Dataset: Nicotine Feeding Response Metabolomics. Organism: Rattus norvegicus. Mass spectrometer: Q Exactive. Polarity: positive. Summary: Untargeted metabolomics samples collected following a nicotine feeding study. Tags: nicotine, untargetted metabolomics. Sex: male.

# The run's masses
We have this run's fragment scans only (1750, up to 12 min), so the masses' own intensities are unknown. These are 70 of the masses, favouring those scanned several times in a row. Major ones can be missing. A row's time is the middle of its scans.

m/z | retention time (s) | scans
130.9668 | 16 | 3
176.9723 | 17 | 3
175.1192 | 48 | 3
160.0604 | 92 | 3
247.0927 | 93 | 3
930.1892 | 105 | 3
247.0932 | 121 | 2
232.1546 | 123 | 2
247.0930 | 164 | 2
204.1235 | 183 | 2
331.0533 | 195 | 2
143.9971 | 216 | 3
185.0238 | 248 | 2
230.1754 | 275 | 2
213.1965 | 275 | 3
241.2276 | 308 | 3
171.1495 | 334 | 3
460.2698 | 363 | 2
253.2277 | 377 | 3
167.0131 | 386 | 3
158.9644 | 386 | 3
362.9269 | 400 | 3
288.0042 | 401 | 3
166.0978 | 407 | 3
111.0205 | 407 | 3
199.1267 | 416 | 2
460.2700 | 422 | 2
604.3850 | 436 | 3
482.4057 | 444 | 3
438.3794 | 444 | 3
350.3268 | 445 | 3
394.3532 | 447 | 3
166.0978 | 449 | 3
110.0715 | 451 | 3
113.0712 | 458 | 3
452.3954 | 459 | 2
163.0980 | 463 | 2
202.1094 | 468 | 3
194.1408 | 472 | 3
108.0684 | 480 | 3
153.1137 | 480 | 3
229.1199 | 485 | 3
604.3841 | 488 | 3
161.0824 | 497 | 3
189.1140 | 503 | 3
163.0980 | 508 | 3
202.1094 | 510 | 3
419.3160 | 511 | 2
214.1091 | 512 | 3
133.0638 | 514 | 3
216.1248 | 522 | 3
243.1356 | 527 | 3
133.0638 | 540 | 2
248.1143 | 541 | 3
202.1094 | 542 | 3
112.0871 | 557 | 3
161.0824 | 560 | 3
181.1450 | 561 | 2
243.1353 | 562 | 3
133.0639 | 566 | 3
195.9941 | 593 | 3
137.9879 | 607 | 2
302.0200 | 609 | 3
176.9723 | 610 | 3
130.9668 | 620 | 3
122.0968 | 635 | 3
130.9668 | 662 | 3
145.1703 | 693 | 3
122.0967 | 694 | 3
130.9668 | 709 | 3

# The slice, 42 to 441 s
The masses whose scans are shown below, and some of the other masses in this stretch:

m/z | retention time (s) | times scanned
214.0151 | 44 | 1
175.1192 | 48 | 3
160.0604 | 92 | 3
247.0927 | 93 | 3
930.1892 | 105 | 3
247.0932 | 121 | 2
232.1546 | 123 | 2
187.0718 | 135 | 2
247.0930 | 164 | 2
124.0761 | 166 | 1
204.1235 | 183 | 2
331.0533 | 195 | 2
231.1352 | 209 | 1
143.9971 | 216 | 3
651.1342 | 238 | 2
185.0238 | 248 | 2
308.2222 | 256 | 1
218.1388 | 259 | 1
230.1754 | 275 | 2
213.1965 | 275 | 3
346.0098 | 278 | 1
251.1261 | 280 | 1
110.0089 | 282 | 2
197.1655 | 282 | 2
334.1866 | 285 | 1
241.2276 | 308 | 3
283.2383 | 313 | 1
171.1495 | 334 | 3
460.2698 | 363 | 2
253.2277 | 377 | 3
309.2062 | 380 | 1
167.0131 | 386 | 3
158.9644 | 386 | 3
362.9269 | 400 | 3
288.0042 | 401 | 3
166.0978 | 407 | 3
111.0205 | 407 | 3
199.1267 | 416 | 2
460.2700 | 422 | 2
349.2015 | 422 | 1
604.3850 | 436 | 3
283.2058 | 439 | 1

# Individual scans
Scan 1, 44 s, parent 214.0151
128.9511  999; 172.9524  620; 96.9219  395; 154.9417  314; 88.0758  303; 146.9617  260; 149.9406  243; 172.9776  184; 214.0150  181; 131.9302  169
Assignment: The ion is C6H9NNaO4S+. This ion alone may not settle the call. Some main peaks are unassigned, so the spectrum may be mixed.

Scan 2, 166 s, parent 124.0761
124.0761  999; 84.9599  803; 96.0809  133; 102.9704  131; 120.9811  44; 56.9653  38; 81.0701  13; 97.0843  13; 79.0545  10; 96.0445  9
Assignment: Best ion formula, uncertain: C7H10NO+. The call may need more than this one scan.

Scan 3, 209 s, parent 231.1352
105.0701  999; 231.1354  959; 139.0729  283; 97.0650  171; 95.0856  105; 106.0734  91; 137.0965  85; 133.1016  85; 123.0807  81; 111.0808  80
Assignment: Best ion formula, uncertain: C11H15N6+. The call may need more than this one scan. Confidence 0.66.
Peaks: 95.0856: C7H11+ (C4H4N6 lost) | 231.1354: precursor
Structure candidates for C11H14N6 [M+H]+, most likely first: 2-N-[(2-methylphenyl)methyl]-1,3,5-triazine-2,4,6-triamine, Cc1ccccc1CNc1nc(N)nc(N)n1, p=32% | none of these, p=68%

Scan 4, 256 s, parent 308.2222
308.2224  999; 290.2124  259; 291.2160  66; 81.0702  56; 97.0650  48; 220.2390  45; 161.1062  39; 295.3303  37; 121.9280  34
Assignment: The ion is C18H30NO3+. Confidence 0.99.
Peaks: 81.0702: C6H9+ | 97.0650: C6H9O+ | 290.2124: C18H28NO2+ (H2O lost) | 308.2224: precursor
Structure candidates for C18H29NO3 [M+H]+, most likely first: O=C(O)CC1(CN2CC3(CCCCC3)CC2=O)CCCCC1, p=14% | CC1(O)C2C3CCC(C3)C2C(=O)N1CC1CCCCC1CO, p=5% | CC1(C)CC2CC(C)(CN2C(=O)C2CCCCC2C(=O)O)C1, p=4% | none of these, p=77%

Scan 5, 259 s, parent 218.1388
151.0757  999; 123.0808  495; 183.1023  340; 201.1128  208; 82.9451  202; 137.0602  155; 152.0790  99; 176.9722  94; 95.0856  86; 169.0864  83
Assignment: Likely formula C10H16O4 ([M+NH4]+, ion C10H20NO4+). Confidence 0.94.
Peaks: 95.0856: C7H11+ (C3H9NO4 lost) | 123.0808: C8H11O+ | 137.0602: C8H9O2+ | 151.0757: C9H11O2+ | 169.0864: C9H13O3+ | 183.1023: C10H15O3+ (H2O + NH3 lost) | 201.1128: C10H17O4+ (NH3 lost)
Structure candidates for C10H16O4 [M+NH4]+, most likely first: methyl 5-(5-oxooxolan-2-yl)pentanoate, COC(=O)CCCCC1CCC(=O)O1, p=10% | none of these, p=90%

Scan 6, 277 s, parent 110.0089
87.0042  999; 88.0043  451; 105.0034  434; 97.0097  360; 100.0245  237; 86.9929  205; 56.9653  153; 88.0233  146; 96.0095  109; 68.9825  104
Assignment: Reads as magnesium adduct ion (MgC3H4NO2+). Confidence 0.94.

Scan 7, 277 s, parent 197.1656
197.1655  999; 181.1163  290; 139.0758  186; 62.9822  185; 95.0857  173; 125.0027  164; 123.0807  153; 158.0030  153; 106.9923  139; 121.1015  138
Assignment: Best ion formula, uncertain: C11H21N2O+. The call may need more than this one scan.

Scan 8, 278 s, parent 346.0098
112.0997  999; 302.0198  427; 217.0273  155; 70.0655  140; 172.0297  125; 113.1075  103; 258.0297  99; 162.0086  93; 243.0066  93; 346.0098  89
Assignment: Losses from the precursor: CO2 to 302.0198. Small ions: 113.1075 C6H13N2+, 70.0655 C4H8N+.

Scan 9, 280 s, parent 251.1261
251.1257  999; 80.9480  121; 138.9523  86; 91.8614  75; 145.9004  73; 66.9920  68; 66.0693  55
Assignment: The ion is C12H20NaO4+. This ion alone may not settle the call.

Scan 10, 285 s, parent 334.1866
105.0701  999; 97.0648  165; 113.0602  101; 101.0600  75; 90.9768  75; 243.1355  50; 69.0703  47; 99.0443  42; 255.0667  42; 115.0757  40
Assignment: Likely formula C15H24O7 ([M+NH4]+, ion C15H28NO7+). This scan alone may not settle the call. Confidence 0.81.
Peaks: 69.0703: C5H9+ | 97.0648: C6H9O+ | 99.0443: C5H7O2+ | 101.0600: C5H9O2+ | 105.0701: C8H9+ | 113.0602: C6H9O2+

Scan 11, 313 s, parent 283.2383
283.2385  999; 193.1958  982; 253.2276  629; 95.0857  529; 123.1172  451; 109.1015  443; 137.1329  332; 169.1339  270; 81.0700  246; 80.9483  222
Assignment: Best ion formula, uncertain: C16H31N2O2+. Confidence 0.87.
Peaks: 81.0700: C6H9+ | 95.0857: C7H11+ (C9H20N2O2 lost) | 109.1015: C8H13+ (C8H18N2O2 lost) | 123.1172: C9H15+ (C7H16N2O2 lost) | 137.1329: C10H17+ (C6H14N2O2 lost) | 169.1339: C9H17N2O+ (C7H14O lost) | 193.1958: C14H25+ (C2H6N2O2 lost) | 253.2276: C15H29N2O+ (CH2O lost) | 283.2385: precursor

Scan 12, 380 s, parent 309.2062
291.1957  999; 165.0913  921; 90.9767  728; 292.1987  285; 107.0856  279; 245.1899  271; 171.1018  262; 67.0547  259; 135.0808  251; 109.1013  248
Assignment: Likely formula C18H28O4 ([M+H]+, ion C18H29O4+). Confidence 0.94.
Peaks: 67.0547: C5H7+ | 107.0856: C8H11+ | 109.1013: C8H13+ | 135.0808: C9H11O+ (C9H18O3 lost) | 165.0913: C10H13O2+ (C8H16O2 lost) | 171.1018: C9H15O3+ (C9H14O lost) | 245.1899: C17H25O+ (CH2O2 + H2O lost) | 291.1957: C18H27O3+ (H2O lost)

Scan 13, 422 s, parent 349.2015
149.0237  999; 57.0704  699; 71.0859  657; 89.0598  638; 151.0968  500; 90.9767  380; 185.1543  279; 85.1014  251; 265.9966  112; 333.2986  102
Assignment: Likely formula C20H28O5 ([M+H]+, ion C20H29O5+). Confidence 0.96.
Peaks: 57.0704: C4H9+ | 71.0859: C5H11+ | 85.1014: C6H13+ | 149.0237: C8H5O3+ | 151.0968: C6H15O4+ (C14H14O lost) | 185.1543: C11H21O2+ (C9H8O3 lost)

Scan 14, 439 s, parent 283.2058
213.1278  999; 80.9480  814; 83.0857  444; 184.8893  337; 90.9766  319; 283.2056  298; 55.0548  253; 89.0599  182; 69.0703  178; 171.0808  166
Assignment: The ion is C20H27O+. Confidence 0.93.
Peaks: 55.0548: C4H7+ | 69.0703: C5H9+ | 83.0857: C6H11+ | 171.0808: C12H11O+ (C8H16 lost) | 213.1278: C15H17O+ (C5H10 lost) | 283.2056: precursor
Structure candidates for C20H26O [M+H]+, most likely first: CC(C)=CCCc1c(C)ccc2cc(C(C)C)c(O)cc12, p=16% | 5,5,9-trimethyl-3-propan-2-yl-7,8-dihydro-6H-anthracen-2-ol, Cc1c2c(cc3cc(C(C)C)c(O)cc13)C(C)(C)CCC2, p=11% | none of these, p=73%

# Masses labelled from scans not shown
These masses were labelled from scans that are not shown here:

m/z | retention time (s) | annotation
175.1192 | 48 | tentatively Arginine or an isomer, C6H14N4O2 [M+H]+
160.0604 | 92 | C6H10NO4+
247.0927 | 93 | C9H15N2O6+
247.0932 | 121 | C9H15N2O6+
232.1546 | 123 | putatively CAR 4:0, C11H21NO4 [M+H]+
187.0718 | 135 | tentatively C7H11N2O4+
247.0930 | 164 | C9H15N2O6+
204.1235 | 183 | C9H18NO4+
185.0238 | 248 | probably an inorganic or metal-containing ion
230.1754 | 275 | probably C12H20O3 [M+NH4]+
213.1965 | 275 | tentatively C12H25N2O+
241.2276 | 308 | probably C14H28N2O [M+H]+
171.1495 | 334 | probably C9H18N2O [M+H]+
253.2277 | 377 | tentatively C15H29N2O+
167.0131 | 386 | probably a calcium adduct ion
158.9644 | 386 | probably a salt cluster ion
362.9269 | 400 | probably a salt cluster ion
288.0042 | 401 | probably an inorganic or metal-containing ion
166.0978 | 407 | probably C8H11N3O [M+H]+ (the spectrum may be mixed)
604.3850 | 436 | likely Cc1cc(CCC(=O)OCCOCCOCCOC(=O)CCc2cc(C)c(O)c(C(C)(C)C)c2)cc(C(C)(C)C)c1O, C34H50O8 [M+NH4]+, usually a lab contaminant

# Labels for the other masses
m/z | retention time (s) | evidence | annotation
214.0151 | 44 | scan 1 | probably C6H9NNaO4S+ (the spectrum may be mixed)
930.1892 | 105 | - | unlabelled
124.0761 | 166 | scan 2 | tentatively C7H10NO+
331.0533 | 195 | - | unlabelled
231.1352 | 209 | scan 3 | tentatively C11H15N6+
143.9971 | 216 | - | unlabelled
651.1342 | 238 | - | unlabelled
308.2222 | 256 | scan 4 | C18H30NO3+
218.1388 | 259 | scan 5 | probably C10H16O4 [M+NH4]+
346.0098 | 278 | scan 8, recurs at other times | unlabelled (perhaps background, or a peak's tail)
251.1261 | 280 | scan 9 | probably C12H20NaO4+
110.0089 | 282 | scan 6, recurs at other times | probably a magnesium adduct ion (perhaps background, or a peak's tail)
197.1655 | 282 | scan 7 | tentatively C11H21N2O+
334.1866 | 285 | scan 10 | probably C15H24O7 [M+NH4]+
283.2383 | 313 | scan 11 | tentatively C16H31N2O2+
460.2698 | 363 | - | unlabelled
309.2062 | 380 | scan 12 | probably C18H28O4 [M+H]+
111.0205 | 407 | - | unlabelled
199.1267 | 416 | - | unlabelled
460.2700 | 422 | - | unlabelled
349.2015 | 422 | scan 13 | probably C20H28O5 [M+H]+
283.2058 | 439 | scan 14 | C20H27O+